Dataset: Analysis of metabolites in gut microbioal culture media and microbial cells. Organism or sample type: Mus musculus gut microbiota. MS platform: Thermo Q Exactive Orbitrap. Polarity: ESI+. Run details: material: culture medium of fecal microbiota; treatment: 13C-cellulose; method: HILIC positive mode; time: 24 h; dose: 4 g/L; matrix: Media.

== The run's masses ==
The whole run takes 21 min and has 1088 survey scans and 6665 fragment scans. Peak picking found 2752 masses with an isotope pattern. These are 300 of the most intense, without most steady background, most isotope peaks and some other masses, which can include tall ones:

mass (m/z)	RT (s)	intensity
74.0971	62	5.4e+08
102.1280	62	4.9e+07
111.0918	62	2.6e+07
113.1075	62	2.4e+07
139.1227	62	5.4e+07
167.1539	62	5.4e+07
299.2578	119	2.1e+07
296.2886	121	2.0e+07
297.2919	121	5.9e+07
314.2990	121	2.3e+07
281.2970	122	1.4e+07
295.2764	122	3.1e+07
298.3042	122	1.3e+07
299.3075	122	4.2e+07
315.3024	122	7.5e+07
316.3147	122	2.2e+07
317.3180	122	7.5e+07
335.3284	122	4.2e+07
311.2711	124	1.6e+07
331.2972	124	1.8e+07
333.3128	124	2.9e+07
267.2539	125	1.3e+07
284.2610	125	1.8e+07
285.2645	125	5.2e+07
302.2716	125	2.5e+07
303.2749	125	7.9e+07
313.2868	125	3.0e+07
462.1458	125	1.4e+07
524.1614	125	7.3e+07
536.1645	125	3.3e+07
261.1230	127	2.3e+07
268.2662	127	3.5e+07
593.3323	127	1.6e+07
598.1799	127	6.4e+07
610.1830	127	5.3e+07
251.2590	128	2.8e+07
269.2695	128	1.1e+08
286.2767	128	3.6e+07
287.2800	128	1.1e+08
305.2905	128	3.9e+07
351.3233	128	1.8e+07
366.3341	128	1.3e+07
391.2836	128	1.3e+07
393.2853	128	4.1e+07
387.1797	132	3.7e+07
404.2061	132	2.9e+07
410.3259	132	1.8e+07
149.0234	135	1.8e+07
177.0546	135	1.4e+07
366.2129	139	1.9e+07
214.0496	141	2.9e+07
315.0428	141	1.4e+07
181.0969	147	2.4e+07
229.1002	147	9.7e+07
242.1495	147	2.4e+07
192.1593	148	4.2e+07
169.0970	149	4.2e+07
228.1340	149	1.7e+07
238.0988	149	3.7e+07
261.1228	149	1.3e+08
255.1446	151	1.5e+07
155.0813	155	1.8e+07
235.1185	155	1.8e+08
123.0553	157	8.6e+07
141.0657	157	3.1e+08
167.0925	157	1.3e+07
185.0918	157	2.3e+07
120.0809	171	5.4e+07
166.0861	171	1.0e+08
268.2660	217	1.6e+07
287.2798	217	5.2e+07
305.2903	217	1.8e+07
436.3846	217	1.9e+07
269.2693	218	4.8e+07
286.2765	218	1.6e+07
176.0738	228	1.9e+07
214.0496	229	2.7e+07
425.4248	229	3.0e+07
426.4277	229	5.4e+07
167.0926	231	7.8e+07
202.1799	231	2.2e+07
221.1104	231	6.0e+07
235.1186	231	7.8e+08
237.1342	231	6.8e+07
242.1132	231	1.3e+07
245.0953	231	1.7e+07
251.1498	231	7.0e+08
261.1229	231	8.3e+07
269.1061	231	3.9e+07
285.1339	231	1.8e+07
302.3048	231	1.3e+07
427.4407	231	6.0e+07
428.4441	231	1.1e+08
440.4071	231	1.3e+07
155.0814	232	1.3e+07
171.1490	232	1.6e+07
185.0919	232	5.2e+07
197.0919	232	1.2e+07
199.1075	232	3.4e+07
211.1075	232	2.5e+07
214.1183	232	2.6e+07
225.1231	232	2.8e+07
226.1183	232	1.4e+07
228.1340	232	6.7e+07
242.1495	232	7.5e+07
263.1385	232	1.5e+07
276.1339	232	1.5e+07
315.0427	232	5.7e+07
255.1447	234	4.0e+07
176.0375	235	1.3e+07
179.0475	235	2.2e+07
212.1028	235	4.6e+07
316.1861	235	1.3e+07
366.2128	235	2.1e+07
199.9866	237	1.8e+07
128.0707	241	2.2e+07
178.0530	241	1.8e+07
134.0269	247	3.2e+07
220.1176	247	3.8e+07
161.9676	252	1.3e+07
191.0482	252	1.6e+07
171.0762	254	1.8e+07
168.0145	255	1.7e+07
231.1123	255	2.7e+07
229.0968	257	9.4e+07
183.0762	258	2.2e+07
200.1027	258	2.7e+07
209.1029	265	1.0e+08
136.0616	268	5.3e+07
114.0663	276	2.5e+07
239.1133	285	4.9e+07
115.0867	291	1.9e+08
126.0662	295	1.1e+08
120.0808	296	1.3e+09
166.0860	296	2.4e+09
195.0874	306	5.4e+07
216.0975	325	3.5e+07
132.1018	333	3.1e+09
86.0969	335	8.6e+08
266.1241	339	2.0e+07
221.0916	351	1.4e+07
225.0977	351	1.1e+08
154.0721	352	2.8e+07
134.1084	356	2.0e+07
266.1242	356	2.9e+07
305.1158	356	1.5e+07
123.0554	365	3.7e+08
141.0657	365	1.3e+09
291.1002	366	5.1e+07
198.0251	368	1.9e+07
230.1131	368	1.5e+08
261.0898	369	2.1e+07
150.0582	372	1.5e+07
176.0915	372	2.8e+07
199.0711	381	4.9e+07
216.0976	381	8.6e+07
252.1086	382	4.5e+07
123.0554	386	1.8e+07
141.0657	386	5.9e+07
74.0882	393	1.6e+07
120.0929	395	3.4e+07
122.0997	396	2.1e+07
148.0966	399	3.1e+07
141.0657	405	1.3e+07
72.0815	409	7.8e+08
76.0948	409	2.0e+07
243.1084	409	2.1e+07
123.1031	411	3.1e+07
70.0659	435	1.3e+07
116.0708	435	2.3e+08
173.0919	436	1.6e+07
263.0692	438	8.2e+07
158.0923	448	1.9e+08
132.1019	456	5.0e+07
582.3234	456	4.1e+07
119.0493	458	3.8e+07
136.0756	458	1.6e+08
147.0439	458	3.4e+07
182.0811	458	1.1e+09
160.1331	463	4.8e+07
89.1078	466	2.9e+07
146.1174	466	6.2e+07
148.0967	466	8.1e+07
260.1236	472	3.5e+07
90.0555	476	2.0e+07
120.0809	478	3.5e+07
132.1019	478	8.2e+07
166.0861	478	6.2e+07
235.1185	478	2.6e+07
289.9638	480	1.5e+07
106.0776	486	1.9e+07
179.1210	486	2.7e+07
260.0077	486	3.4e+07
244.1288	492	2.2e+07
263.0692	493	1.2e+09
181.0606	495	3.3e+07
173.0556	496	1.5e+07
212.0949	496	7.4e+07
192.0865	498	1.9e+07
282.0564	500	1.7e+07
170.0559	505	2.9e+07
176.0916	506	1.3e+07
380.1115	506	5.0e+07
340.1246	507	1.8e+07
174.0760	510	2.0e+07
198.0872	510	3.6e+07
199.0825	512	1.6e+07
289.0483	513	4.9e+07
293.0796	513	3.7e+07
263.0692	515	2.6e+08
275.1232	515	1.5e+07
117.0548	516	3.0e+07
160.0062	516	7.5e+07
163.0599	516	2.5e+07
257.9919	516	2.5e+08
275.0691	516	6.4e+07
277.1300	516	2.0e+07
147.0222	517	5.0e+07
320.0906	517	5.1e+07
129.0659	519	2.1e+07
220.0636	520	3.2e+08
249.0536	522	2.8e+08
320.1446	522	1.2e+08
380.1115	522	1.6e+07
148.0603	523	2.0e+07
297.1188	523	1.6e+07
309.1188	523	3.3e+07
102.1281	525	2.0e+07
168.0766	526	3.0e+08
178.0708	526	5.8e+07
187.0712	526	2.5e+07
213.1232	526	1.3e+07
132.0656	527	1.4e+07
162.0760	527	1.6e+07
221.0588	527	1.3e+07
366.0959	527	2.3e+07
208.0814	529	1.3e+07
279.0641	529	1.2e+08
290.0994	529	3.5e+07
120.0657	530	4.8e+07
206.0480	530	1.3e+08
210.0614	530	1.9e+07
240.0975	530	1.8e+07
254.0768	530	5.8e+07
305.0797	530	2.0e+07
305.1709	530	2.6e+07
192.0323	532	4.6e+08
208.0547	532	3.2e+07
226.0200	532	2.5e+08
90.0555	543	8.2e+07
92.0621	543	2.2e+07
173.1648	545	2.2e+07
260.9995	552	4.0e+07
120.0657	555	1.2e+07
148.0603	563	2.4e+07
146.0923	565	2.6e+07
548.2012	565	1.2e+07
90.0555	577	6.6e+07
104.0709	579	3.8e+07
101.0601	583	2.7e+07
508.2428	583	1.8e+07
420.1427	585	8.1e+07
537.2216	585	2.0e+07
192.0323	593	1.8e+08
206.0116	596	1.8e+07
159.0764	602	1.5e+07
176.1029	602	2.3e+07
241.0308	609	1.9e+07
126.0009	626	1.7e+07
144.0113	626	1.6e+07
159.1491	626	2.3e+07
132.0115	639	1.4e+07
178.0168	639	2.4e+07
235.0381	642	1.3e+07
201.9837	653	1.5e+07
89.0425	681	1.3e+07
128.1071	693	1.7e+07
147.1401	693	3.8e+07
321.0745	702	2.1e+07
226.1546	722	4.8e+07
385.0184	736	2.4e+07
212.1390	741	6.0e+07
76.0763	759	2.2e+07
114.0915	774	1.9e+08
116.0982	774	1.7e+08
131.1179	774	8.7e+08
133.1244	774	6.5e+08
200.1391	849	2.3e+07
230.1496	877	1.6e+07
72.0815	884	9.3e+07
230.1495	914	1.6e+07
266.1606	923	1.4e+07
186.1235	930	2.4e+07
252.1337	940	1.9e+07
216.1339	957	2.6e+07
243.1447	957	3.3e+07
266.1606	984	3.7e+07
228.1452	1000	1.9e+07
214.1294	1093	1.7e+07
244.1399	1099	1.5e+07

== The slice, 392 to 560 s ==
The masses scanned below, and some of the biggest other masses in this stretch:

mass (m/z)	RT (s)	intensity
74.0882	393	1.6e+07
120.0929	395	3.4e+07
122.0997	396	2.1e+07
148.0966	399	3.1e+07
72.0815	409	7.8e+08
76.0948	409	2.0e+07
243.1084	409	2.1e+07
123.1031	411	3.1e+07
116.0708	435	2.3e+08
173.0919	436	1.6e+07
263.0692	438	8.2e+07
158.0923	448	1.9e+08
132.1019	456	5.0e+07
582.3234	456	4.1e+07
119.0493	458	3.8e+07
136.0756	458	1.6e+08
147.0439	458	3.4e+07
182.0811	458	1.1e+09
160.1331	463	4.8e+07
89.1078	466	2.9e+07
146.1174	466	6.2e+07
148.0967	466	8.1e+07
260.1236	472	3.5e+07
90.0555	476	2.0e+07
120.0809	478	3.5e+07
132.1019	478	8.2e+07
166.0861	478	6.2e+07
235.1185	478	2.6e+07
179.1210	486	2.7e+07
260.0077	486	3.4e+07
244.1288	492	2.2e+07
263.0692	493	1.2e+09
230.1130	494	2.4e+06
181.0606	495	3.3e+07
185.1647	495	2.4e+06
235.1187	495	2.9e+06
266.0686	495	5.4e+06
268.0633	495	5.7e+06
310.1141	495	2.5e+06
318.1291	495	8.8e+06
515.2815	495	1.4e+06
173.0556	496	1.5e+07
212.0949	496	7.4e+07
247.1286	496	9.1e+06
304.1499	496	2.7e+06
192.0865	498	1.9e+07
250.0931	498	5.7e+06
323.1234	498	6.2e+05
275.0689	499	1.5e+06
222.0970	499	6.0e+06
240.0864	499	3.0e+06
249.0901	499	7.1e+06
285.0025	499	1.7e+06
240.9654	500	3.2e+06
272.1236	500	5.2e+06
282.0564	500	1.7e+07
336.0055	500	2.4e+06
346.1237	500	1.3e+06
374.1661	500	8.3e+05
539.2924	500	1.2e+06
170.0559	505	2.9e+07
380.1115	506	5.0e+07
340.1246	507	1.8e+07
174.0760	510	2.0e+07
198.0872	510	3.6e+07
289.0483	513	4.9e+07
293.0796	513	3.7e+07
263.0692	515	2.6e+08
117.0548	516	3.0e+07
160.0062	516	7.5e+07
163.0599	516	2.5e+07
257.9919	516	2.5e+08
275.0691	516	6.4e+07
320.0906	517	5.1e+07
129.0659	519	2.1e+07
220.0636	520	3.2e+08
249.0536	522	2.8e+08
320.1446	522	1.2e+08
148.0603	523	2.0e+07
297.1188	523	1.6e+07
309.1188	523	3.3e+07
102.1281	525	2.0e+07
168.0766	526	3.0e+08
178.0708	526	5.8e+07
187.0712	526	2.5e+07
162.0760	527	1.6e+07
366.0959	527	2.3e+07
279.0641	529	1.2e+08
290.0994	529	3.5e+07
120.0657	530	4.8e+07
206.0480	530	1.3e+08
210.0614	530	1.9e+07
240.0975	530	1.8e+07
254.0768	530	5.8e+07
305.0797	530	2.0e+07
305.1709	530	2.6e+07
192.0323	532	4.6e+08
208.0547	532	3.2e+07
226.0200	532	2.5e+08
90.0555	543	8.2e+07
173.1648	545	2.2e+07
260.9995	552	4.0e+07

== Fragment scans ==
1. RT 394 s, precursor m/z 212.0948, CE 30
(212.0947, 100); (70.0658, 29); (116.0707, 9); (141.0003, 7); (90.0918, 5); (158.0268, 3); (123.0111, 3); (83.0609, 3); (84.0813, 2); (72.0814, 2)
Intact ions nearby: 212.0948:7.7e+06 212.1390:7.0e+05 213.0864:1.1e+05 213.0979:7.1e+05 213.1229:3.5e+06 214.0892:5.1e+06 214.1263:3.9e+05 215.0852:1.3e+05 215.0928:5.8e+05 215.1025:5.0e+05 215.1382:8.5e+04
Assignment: Best ion formula, uncertain: C7H18NO4S+.
Peaks: 70.0658: C4H8N+ | 72.0814: C4H10N+ | 84.0813: C5H10N+ | 90.0918: C4H12NO+ | 116.0707: C5H10NO2+ | 123.0111: C3H7O3S+ | 212.0947: precursor

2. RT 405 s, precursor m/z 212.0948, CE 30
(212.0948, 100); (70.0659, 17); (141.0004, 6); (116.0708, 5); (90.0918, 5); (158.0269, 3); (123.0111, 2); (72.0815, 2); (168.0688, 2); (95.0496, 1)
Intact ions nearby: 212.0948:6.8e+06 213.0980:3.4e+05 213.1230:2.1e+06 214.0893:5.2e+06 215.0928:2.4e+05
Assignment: Best ion formula, uncertain: C7H18NO4S+.
Peaks: 70.0659: C4H8N+ | 72.0815: C4H10N+ | 90.0918: C4H12NO+ | 95.0496: C6H7O+ | 116.0708: C5H10NO2+ | 123.0111: C3H7O3S+ | 168.0688: C5H14NO3S+ | 212.0948: precursor

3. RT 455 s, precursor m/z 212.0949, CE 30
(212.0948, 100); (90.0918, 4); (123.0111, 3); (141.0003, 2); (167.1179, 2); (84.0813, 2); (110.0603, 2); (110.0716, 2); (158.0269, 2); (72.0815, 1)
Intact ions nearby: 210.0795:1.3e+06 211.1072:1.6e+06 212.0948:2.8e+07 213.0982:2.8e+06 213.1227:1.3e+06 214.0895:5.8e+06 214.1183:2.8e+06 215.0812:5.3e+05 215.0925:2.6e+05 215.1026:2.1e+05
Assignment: C7H18NO4S+; most likely C7H17NO4S as [M+H]+. No structure assigned.
Peaks: 72.0815: C4H10N+ | 84.0813: C5H10N+ | 90.0918: C4H12NO+ | 110.0603: C6H8NO+ | 123.0111: C3H7O3S+ | 212.0948: precursor
Chance of each structure for C7H17NO4S [M+H]+: C[N+](C)(CCO)CCCS(=O)(=O)[O-]: 0.52 | not listed: 0.48

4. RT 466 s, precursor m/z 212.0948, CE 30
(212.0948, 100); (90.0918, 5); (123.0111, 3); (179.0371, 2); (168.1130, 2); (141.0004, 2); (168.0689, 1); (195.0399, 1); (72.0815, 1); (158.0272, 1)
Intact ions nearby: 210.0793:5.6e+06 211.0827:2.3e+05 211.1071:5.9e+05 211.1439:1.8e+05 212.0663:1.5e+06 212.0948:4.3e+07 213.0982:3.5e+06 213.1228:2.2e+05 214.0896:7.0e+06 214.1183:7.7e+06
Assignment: Tentatively C[N+](C)(CCO)CCCS(=O)(=O)[O-] (C7H17NO4S, [M+H]+).
Peaks: 72.0815: C4H10N+ | 90.0918: C4H12NO+ | 123.0111: C3H7O3S+ | 168.0689: C5H14NO3S+ | 212.0948: precursor
Chance of each structure for C7H17NO4S [M+H]+: C[N+](C)(CCO)CCCS(=O)(=O)[O-]: 0.63 | not listed: 0.37

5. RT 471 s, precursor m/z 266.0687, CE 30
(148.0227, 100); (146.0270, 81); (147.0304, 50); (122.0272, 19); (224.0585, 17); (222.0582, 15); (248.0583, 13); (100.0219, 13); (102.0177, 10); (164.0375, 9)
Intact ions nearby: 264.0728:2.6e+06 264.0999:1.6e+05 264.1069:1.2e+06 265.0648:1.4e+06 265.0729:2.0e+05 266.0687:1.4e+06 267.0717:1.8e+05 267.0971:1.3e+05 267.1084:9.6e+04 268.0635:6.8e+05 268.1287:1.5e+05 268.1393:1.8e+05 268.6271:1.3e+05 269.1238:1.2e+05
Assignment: Best ion formula, uncertain: C9H16NO6S+.
Peaks: 100.0219: C4H6NS+ | 122.0272: C3H8NO2S+ | 146.0270: C5H8NO2S+ | 148.0227: C8H6NS+ | 164.0375: C5H10NO3S+ | 224.0585: C7H14NO5S+ | 248.0583: C9H14NO5S+

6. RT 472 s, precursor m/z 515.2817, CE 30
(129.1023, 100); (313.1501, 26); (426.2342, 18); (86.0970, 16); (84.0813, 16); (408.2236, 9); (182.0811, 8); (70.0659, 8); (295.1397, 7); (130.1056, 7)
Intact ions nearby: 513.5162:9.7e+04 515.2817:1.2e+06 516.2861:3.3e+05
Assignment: Small ions: 129.1023 C6H13N2O+, 86.0970 C5H12N+, 84.0813 C5H10N+, 70.0659 C4H8N+. Commonly read as 86.0970 (leucine or isoleucine immonium), 84.0813 (lysine or pipecolate immonium), though other structures fit. Formula candidates: C24H44N4O4PS+, score 0.24. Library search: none.

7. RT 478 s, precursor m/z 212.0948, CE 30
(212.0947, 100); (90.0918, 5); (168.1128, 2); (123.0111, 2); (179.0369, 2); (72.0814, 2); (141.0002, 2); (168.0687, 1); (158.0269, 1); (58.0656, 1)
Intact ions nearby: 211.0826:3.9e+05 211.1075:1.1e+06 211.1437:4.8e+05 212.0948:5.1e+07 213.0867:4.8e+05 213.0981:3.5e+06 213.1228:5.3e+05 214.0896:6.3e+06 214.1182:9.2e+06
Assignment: Tentatively C[N+](C)(CCO)CCCS(=O)(=O)[O-] (C7H17NO4S, [M+H]+). Likely class: Organic sulfonic acids and derivatives.
Peaks: 58.0656: C3H8N+ | 72.0814: C4H10N+ | 90.0918: C4H12NO+ | 123.0111: C3H7O3S+ | 168.0687: C5H14NO3S+ | 212.0947: precursor
Chance of each structure for C7H17NO4S [M+H]+: C[N+](C)(CCO)CCCS(=O)(=O)[O-]: 0.63 | not listed: 0.37

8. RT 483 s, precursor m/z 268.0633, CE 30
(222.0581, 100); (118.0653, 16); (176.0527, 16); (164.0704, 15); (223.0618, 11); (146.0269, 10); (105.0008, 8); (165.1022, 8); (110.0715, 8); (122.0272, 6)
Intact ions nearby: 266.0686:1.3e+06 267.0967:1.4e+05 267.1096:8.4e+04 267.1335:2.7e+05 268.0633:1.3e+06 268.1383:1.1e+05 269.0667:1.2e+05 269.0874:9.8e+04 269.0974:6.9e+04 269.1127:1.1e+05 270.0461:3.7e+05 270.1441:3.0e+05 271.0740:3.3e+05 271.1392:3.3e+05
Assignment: C12H14NO4S+; most likely C12H13NO4S as [M+H]+. No structure assigned.
Peaks: 105.0008: C3H5O2S+ | 118.0653: C8H8N+ | 122.0272: C3H8NO2S+ | 146.0269: C5H8NO2S+ | 164.0704: C9H10NO2+ | 176.0527: C10H10NS+ | 222.0581: C11H12NO2S+
Chance of each structure for C12H13NO4S [M+H]+: O=C(O)C1CSC(Cc2ccccc2)(C(=O)O)N1 (in silico): 0.17 | O=C(O)C1CSC(C(C(=O)O)c2ccccc2)N1: 0.03 | not listed: 0.80

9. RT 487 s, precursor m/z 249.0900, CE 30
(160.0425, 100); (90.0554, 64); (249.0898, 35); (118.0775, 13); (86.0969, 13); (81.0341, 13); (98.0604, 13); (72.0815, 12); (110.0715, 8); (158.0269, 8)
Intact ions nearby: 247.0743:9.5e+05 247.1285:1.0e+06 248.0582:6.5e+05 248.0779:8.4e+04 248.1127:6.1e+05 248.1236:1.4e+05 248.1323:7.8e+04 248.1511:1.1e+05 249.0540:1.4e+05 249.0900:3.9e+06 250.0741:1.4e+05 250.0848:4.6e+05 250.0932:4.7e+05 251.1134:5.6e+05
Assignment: Formula C9H16N2O4S ([M+H]+), rings plus double bonds: 3. No structure assigned.
Peaks: 72.0815: C4H10N+ | 81.0341: C5H5O+ | 86.0969: C5H12N+ | 90.0554: C3H8NO2+ | 98.0604: C5H8NO+ | 118.0775: C9H10+• | 158.0269: C6H8NO2S+ | 160.0425: C6H10NO2S+ | 249.0898: precursor

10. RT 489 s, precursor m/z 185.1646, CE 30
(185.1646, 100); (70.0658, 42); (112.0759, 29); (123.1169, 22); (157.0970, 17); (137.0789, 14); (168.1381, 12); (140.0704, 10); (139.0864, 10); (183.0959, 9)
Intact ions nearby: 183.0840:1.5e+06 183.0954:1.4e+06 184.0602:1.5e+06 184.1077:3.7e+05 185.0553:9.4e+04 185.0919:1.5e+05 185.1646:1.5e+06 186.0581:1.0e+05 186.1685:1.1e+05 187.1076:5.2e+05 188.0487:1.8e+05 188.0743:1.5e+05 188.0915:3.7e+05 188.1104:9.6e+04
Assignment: Best ion formula, uncertain: C10H21N2O+.
Peaks: 70.0658: C4H8N+ | 112.0759: C6H10NO+ | 123.1169: C9H15+ | 168.1381: C10H18NO+ | 185.1646: precursor

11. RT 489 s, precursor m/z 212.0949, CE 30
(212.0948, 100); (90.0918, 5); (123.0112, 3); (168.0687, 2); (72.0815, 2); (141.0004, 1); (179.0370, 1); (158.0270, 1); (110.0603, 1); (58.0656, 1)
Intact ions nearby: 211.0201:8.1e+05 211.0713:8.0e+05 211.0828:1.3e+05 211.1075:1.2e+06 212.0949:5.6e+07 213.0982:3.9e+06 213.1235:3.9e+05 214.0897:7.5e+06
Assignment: Composition C7H18NO4S+; not identified further. Likely class: Organic sulfonic acids and derivatives.
Peaks: 58.0656: C3H8N+ | 72.0815: C4H10N+ | 90.0918: C4H12NO+ | 110.0603: C6H8NO+ | 123.0112: C3H7O3S+ | 168.0687: C5H14NO3S+ | 212.0948: precursor

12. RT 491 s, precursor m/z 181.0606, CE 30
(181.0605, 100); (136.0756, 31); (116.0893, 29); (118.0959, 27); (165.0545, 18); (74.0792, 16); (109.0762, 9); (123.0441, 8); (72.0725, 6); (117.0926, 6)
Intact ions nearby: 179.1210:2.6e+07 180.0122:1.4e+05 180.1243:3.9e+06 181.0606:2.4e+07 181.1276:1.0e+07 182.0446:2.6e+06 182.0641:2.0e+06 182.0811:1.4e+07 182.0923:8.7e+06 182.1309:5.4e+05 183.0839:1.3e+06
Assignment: Composition C8H9N2O3+; not identified further. Another ion of the same compound would help confirm this. Much of the strong signal is not assigned to this ion.

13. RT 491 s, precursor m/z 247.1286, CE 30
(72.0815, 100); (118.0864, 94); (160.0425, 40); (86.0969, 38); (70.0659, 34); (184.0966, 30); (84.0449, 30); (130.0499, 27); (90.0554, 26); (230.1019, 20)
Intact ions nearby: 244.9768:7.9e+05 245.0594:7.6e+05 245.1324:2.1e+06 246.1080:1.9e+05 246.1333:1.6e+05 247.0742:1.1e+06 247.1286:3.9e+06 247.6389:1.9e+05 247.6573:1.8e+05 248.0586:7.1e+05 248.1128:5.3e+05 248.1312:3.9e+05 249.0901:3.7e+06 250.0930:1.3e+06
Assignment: C10H19N2O5+; most likely C10H18N2O5 as [M+H]+. No structure assigned. Likely class: Carboxylic acids and derivatives.
Peaks: 70.0659: C4H8N+ | 72.0815: C4H10N+ | 84.0449: C4H6NO+ | 86.0969: C5H12N+ | 90.0554: C3H8NO2+ | 118.0864: C5H12NO2+ | 130.0499: C5H8NO3+ | 184.0966: C9H14NO3+ | 230.1019: C10H16NO5+

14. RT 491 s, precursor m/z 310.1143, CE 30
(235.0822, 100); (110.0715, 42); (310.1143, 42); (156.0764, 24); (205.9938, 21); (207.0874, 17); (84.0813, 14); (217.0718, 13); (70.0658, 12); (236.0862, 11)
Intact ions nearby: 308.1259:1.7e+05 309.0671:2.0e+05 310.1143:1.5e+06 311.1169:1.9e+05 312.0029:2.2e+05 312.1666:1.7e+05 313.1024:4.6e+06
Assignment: C12H16N5O5+; most likely C12H15N5O5 as [M+H]+. No structure assigned.
Peaks: 70.0658: C4H8N+ | 84.0813: C5H10N+ | 110.0715: C5H8N3+ | 156.0764: C6H10N3O2+ | 207.0874: C9H11N4O2+ | 217.0718: C10H9N4O2+ | 235.0822: C10H11N4O3+ | 310.1143: precursor

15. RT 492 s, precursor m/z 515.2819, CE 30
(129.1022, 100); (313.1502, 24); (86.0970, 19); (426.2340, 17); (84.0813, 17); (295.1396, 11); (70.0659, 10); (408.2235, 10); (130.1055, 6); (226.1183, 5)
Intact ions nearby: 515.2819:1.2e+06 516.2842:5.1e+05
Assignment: Best ion formula, uncertain: C22H39N6O8+. Another ion of the same compound would help confirm this.
Peaks: 70.0659: C4H8N+ | 84.0813: C5H10N+ | 86.0970: C5H12N+ | 129.1022: C6H13N2O+ | 226.1183: C10H16N3O3+ | 313.1502: C13H21N4O5+ | 408.2235: C19H30N5O5+ | 426.2340: C19H32N5O6+

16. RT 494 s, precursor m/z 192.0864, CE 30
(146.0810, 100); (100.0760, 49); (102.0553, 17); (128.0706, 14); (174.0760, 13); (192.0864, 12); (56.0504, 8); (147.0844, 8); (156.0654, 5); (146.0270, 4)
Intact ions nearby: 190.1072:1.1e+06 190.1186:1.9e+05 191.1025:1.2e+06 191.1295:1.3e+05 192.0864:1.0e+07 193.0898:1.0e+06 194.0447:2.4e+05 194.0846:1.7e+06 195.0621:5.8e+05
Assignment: C7H14NO5+; most likely C7H13NO5 as [M+H]+. No structure assigned.
Peaks: 56.0504: C3H6N+ | 100.0760: C5H10NO+ | 102.0553: C4H8NO2+ | 128.0706: C6H10NO2+ | 146.0810: C6H12NO3+ | 156.0654: C7H10NO3+ | 174.0760: C7H12NO4+ | 192.0864: precursor
Chance of each structure for C7H13NO5 [M+H]+: CC(NC(C(=O)O)C(C)O)C(=O)O: 0.20 | not listed: 0.80

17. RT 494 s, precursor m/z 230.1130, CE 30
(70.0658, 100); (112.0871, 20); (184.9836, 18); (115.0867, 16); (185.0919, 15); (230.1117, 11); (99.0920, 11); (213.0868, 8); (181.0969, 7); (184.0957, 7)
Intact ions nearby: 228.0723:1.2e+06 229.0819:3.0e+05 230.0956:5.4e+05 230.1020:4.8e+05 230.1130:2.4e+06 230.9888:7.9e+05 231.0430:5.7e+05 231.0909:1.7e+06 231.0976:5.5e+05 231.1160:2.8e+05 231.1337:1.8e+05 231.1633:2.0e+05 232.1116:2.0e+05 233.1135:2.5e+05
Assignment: C9H16N3O4+; most likely C9H15N3O4 as [M+H]+. No structure assigned.
Peaks: 70.0658: C4H8N+ | 99.0920: C5H11N2+ | 112.0871: C5H10N3+ | 115.0867: C5H11N2O+ | 185.0919: C8H13N2O3+ | 213.0868: C9H13N2O4+ | 230.1117: precursor
Chance of each structure for C9H15N3O4 [M+H]+: prolylasparagine, NC(=O)CC(NC(=O)C1CCCN1)C(=O)O: 0.17 | not listed: 0.83

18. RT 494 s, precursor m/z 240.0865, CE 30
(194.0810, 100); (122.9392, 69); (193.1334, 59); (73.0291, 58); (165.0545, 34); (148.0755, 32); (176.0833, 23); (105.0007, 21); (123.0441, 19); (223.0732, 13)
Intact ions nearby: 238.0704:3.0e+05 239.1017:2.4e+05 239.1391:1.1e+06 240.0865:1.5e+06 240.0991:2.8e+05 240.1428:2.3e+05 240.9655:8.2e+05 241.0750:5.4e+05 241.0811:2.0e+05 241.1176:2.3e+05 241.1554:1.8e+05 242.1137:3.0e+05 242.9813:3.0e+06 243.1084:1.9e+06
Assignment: [M+H]+ of C11H13NO5; probably 2-(carboxymethylamino)-3-(4-hydroxyphenyl)propanoic acid, O=C(O)CNC(Cc1ccc(O)cc1)C(=O)O or a near isomer. Likely class: Carboxylic acids and derivatives.
Peaks: 73.0291: C3H5O2+ | 123.0441: C7H7O2+ | 148.0755: C9H10NO+ | 165.0545: C9H9O3+ | 194.0810: C10H12NO3+
Chance of each structure for C11H13NO5 [M+H]+: 2-(carboxymethylamino)-3-(4-hydroxyphenyl)propanoic acid, O=C(O)CNC(Cc1ccc(O)cc1)C(=O)O: 0.27 | not listed: 0.73

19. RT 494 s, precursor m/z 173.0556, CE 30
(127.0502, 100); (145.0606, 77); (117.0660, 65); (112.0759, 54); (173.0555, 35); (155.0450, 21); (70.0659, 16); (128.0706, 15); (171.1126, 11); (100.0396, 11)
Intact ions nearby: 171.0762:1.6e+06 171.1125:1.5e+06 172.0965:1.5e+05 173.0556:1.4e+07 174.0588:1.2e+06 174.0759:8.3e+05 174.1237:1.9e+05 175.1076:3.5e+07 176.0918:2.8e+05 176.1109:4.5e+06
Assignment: Composition C6H9N2O4+; not identified further.
Peaks: 70.0659: C4H8N+ | 100.0396: C4H6NO2+ | 117.0660: C4H9N2O2+ | 127.0502: C5H7N2O2+ | 145.0606: C5H9N2O3+ | 155.0450: C6H7N2O3+ | 173.0555: precursor

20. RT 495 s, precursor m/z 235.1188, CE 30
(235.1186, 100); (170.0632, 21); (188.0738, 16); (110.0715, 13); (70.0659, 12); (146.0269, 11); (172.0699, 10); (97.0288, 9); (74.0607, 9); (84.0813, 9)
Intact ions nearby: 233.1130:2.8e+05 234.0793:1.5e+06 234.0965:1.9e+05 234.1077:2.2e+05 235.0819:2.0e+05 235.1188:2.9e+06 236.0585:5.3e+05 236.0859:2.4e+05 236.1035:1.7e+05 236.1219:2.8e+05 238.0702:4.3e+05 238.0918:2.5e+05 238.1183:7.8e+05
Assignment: Best ion formula, uncertain: C11H15N4O2+. This spectrum alone may not be enough to confirm it.

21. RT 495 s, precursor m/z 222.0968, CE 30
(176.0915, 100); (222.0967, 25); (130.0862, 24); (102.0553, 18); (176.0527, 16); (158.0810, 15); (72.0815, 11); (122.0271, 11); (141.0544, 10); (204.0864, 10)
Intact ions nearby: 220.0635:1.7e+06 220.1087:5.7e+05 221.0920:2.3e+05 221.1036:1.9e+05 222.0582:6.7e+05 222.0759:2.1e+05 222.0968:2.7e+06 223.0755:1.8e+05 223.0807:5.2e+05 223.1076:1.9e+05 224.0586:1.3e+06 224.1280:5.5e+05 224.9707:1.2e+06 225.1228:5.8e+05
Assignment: C8H16NO6+; most likely C8H15NO6 as [M+H]+. No structure assigned.
Peaks: 72.0815: C4H10N+ | 102.0553: C4H8NO2+ | 130.0862: C6H12NO2+ | 141.0544: C7H9O3+ | 158.0810: C7H12NO3+ | 176.0915: C7H14NO4+ | 204.0864: C8H14NO5+ | 222.0967: precursor

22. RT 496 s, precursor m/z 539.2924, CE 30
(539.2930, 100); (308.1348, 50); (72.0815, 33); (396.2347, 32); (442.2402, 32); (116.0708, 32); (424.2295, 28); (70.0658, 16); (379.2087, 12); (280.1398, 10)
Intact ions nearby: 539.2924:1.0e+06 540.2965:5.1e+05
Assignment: Small ions: 116.0708 C5H10NO2+, 72.0815 C4H10N+, 70.0658 C4H8N+. Commonly read as 70.0658 (proline immonium), though other structures fit. No confident formula. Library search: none.

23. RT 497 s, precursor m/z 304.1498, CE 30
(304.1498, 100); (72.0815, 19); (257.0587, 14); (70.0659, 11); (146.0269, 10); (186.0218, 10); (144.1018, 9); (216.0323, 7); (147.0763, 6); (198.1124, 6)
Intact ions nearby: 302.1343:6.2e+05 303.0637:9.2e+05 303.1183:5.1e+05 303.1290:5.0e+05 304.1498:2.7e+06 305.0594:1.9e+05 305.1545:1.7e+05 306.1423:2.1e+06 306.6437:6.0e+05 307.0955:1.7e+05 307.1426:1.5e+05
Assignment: Best ion formula, uncertain: C12H22N3O6+. This spectrum alone may not be enough to confirm it.
Peaks: 70.0659: C4H8N+ | 72.0815: C4H10N+ | 144.1018: C7H14NO2+ | 147.0763: C5H11N2O3+ | 198.1124: C10H16NO3+ | 304.1498: precursor

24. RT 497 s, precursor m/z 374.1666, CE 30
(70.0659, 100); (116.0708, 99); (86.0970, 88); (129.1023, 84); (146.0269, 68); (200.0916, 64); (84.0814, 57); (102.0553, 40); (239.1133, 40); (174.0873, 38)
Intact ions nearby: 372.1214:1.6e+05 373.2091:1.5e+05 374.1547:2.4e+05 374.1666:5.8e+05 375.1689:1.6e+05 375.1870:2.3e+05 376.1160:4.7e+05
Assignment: Small ions: 174.0873 C6H12N3O3+, 129.1023 C6H13N2O+, 116.0708 C5H10NO2+, 102.0553 C4H8NO2+, 86.0970 C5H12N+, 84.0814 C5H10N+, 70.0659 C4H8N+. Commonly read as 86.0970 (leucine or isoleucine immonium), 84.0814 (lysine or pipecolate immonium), 70.0659 (proline immonium), though other structures fit. Formula candidates: C14H24N5O7+, score 0.35. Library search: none.

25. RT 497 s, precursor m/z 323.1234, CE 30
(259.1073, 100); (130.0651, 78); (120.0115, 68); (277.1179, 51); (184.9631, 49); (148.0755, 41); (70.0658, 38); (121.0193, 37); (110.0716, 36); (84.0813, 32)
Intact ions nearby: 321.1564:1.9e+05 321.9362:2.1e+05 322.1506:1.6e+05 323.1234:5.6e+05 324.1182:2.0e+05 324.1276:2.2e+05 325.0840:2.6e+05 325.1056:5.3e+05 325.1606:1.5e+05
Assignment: Neutral losses: CH2O2 to 277.1179, CH2O2 + H2O to 259.1073. Small ions: 130.0651 C9H8N+, 110.0716 C5H8N3+, 84.0813 C5H10N+, 70.0658 C4H8N+. Commonly read as 130.0651 (indole methylene), 110.0716 (histidine immonium), 84.0813 (lysine or pipecolate immonium), though other structures fit. No confident formula. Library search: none.

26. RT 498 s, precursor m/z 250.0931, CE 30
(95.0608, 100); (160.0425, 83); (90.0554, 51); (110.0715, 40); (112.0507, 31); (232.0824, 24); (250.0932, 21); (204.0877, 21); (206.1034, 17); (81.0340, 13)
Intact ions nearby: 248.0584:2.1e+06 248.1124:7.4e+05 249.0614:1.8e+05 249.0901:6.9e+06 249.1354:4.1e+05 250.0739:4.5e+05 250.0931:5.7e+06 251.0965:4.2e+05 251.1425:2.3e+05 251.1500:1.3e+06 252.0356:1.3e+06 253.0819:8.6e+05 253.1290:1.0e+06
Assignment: Neutral losses: H2O to 232.0824, CO2 to 206.1034, CH2O2 to 204.0877. Small ions: 112.0507 C4H6N3O+, 110.0715 C5H8N3+, 95.0608 C5H7N2+, 90.0554 C3H8NO2+, 81.0340 C5H5O+. Commonly read as 110.0715 (histidine immonium), though other structures fit. No confident formula. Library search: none.

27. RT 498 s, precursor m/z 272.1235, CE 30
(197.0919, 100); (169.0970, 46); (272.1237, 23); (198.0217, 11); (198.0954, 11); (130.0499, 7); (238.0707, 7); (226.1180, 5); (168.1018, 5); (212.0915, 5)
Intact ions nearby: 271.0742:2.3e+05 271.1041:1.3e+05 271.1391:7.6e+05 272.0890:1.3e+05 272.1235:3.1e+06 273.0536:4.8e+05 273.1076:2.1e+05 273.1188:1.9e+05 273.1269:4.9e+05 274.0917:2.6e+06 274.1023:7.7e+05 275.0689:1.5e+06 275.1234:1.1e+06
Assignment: Level 4: C11H18N3O5+.
Peaks: 130.0499: C5H8NO3+ | 168.1018: C9H14NO2+ | 169.0970: C8H13N2O2+ | 197.0919: C9H13N2O3+ | 212.0915: C10H14NO4+ | 226.1180: C10H16N3O3+ | 272.1237: precursor

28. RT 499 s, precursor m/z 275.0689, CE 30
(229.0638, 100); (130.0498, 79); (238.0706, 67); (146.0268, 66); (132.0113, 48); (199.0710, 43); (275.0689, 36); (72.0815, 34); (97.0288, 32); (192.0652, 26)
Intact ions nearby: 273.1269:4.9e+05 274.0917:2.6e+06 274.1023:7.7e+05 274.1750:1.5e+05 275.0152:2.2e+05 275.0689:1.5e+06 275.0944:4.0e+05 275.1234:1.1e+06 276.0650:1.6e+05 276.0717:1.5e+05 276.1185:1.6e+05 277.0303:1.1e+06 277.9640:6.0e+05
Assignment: Neutral losses: CH2O2 to 229.0638, C5H7NO3 to 146.0268. Small ions: 130.0498 C5H8NO3+, 97.0288 C5H5O2+, 72.0815 C4H10N+. No confident formula. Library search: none. The spectrum may be mixed.

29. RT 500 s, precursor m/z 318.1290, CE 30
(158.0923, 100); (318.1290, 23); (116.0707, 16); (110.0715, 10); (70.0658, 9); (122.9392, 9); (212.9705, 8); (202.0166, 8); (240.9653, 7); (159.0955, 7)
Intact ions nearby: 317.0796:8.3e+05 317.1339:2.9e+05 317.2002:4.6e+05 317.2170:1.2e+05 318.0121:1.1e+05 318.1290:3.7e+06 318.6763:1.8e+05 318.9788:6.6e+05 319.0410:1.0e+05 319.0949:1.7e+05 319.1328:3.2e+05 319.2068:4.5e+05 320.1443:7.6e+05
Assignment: Formula candidates: C12H20N3O7+, score 0.70. If right, neutral C12H19N3O7, [M+H]+. Under C12H20N3O7+: fragments: 158.0923 C6H12N3O2+, 116.0707 C5H10NO2+, 110.0715 C5H8N3+, 70.0658 C4H8N+. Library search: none.

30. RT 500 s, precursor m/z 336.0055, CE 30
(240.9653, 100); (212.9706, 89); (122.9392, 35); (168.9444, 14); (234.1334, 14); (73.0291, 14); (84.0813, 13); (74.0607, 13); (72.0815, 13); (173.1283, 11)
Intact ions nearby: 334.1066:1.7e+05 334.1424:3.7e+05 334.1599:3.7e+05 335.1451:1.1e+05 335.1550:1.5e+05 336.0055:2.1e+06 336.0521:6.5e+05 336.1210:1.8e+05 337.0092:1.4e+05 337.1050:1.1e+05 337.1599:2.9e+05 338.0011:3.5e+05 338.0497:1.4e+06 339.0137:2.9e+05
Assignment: Small ions: 84.0813 C5H10N+, 74.0607 C3H8NO+, 73.0291 C3H5O2+, 72.0815 C4H10N+. No confident formula. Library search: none.

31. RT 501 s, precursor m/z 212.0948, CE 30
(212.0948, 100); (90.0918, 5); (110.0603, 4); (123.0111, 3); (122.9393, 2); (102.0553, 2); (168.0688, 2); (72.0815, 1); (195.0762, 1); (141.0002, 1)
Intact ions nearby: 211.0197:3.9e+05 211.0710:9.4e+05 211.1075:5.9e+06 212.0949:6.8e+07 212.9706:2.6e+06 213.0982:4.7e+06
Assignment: Composition C7H18NO4S+; not identified further. Likely class: Organic sulfonic acids and derivatives.
Peaks: 72.0815: C4H10N+ | 90.0918: C4H12NO+ | 102.0553: C4H8NO2+ | 110.0603: C6H8NO+ | 123.0111: C3H7O3S+ | 168.0688: C5H14NO3S+ | 212.0948: precursor

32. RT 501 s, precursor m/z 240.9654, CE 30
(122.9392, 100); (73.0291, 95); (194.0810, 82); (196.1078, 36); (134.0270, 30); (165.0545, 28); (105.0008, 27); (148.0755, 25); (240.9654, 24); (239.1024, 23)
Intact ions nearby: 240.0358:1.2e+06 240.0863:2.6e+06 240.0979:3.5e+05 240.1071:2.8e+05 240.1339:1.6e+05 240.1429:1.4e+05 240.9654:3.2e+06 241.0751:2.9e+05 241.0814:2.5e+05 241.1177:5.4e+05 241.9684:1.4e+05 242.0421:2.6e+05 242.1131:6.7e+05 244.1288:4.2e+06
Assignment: Composition C6H9O4S3+; not identified further. Another ion of the same compound would help confirm this. Much of the strong signal is not assigned to this ion.

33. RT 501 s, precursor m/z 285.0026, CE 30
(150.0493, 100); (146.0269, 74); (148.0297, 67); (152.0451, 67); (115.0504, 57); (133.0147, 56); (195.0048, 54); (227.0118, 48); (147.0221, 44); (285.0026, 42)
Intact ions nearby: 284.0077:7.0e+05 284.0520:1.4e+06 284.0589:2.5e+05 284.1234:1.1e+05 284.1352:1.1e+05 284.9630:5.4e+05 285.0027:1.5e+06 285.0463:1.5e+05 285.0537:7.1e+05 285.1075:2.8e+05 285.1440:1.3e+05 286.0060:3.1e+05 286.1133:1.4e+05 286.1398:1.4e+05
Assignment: Small ions: 152.0451 C6H6N3O2+, 115.0504 C4H7N2O2+. No confident formula. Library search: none. The spectrum may be mixed.

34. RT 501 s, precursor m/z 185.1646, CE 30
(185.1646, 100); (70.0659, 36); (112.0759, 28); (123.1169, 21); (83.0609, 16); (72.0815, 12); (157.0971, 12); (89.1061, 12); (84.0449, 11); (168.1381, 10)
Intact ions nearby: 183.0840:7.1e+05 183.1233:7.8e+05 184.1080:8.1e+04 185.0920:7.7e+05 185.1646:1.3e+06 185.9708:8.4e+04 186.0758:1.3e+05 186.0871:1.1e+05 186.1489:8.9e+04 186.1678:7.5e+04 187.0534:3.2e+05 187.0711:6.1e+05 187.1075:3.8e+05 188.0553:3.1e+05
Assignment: Best ion formula, uncertain: C10H21N2O+.
Peaks: 70.0659: C4H8N+ | 72.0815: C4H10N+ | 83.0609: C4H7N2+ | 84.0449: C4H6NO+ | 112.0759: C6H10NO+ | 123.1169: C9H15+ | 168.1381: C10H18NO+ | 185.1646: precursor

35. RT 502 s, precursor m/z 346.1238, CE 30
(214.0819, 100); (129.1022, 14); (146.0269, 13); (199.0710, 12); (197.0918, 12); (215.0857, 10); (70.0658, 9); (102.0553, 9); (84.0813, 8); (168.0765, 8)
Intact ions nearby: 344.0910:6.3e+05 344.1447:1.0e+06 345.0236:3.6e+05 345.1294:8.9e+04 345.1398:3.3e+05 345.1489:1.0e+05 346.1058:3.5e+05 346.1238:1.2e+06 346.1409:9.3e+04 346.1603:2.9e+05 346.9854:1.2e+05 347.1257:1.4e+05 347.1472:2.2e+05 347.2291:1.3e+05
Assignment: Neutral losses: C5H8O4 to 214.0819. Formula candidates: C13H20N3O8+, score 0.68. If right, neutral C13H19N3O8, [M+H]+. Under C13H20N3O8+: assigned product ions: 214.0819 C8H12N3O4+, 199.0710 C8H11N2O4+, 197.0918 C9H13N2O3+, 168.0765 C7H10N3O2+, 129.1022 C6H13N2O+, 102.0553 C4H8NO2+, 84.0813 C5H10N+, 70.0658 C4H8N+. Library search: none.

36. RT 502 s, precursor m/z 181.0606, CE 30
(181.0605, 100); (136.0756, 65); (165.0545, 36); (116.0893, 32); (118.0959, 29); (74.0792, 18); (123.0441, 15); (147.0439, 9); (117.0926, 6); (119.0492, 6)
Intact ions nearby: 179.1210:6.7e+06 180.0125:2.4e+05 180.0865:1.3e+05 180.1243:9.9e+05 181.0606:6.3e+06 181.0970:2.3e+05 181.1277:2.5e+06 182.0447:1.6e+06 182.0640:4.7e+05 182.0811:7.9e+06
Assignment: Composition C8H9N2O3+; not identified further. Another ion of the same compound would help confirm this. Much of the strong signal is not assigned to this ion.

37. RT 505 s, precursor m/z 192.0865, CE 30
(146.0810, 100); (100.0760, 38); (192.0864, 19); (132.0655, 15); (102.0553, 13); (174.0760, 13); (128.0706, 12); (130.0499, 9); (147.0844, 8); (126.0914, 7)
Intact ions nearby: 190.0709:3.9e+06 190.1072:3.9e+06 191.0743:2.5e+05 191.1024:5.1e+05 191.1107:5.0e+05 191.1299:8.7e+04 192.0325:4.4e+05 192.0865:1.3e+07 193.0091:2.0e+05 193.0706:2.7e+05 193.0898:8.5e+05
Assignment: C7H14NO5+; most likely C7H13NO5 as [M+H]+. No structure assigned.
Peaks: 100.0760: C5H10NO+ | 102.0553: C4H8NO2+ | 128.0706: C6H10NO2+ | 130.0499: C5H8NO3+ | 132.0655: C5H10NO3+ | 146.0810: C6H12NO3+ | 174.0760: C7H12NO4+ | 192.0864: precursor
Chance of each structure for C7H13NO5 [M+H]+: CC(NC(C(=O)O)C(C)O)C(=O)O: 0.20 | not listed: 0.80

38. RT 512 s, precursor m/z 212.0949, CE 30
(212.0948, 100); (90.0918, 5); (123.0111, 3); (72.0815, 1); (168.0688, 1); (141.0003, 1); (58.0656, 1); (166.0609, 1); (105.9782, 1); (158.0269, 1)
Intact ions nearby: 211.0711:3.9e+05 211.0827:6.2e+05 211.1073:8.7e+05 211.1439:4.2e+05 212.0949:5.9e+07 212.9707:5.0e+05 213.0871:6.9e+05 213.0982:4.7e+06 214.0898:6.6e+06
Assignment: Best ion formula, uncertain: C7H18NO4S+.
Peaks: 58.0656: C3H8N+ | 72.0815: C4H10N+ | 90.0918: C4H12NO+ | 123.0111: C3H7O3S+ | 168.0688: C5H14NO3S+ | 212.0948: precursor

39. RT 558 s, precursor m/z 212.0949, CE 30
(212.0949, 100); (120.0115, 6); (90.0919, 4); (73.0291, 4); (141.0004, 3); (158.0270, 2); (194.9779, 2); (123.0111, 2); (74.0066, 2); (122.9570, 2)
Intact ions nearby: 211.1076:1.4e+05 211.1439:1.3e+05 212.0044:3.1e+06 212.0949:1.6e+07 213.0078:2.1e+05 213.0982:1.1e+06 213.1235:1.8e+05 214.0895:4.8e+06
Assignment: Composition C7H18NO4S+; not identified further.

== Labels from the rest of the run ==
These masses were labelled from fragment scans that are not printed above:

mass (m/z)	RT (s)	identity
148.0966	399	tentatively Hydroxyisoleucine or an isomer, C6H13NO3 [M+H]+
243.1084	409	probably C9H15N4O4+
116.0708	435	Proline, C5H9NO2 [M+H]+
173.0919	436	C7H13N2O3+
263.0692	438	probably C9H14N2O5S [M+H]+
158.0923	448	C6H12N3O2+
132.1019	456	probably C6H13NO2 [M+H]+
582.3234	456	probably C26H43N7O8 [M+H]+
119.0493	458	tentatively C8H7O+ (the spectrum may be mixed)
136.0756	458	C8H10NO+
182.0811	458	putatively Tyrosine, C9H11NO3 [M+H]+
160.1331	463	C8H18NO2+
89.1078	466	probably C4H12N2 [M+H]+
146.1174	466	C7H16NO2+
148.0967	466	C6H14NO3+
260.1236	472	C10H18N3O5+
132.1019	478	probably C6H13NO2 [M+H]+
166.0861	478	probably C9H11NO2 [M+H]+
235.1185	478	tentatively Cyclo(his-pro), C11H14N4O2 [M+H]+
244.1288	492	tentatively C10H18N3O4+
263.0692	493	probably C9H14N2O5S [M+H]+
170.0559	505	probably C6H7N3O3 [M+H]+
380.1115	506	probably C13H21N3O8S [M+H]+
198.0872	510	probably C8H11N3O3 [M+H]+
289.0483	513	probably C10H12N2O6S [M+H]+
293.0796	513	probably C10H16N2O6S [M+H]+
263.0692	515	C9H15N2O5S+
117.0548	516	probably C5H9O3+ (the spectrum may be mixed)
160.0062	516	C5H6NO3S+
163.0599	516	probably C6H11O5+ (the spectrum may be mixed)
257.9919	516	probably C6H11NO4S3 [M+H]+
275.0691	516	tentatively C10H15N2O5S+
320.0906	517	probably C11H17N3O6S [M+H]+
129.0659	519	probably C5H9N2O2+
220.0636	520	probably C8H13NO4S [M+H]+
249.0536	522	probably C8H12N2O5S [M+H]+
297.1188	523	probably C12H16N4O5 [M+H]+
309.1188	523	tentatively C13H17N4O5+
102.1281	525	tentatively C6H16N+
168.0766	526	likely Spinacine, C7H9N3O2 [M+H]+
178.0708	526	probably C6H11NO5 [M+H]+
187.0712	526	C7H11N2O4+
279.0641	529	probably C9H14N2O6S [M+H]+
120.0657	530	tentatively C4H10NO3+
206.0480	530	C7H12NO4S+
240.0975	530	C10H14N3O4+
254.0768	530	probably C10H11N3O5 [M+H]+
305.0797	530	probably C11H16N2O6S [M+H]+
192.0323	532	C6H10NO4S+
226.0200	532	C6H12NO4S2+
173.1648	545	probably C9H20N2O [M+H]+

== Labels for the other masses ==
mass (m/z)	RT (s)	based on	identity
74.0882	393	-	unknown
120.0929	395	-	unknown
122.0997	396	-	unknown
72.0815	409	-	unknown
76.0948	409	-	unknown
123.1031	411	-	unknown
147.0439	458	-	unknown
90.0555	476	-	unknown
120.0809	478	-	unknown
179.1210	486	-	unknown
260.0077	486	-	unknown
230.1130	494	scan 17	probably C9H15N3O4 [M+H]+
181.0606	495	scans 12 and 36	probably C8H9N2O3+ (the spectrum may be mixed)
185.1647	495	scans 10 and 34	tentatively C10H21N2O+
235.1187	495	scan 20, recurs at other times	tentatively C11H15N4O2+ (perhaps background, or a peak's tail)
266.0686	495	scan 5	tentatively C9H16NO6S+
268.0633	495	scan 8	probably C12H13NO4S [M+H]+
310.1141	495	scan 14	probably C12H15N5O5 [M+H]+
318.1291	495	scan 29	unknown
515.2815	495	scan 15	tentatively C22H39N6O8+
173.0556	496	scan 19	C6H9N2O4+
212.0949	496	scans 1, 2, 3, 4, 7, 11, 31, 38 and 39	tentatively C[N+](C)(CCO)CCCS(=O)(=O)[O-], C7H17NO4S [M+H]+, usually a lab contaminant
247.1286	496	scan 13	probably C10H18N2O5 [M+H]+
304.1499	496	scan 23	tentatively C12H22N3O6+
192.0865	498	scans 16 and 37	probably C7H13NO5 [M+H]+
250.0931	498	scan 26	unknown
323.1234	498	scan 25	unknown
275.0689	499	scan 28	unknown
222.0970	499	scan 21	probably C8H15NO6 [M+H]+
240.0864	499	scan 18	likely 2-(carboxymethylamino)-3-(4-hydroxyphenyl)propanoic acid or an isomer, C11H13NO5 [M+H]+
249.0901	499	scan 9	probably C9H16N2O4S [M+H]+
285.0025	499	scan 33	unknown
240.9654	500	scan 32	probably C6H9O4S3+ (the spectrum may be mixed)
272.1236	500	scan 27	C11H18N3O5+
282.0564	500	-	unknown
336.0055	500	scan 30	unknown
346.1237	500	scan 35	unknown
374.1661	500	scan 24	unknown
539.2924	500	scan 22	unknown
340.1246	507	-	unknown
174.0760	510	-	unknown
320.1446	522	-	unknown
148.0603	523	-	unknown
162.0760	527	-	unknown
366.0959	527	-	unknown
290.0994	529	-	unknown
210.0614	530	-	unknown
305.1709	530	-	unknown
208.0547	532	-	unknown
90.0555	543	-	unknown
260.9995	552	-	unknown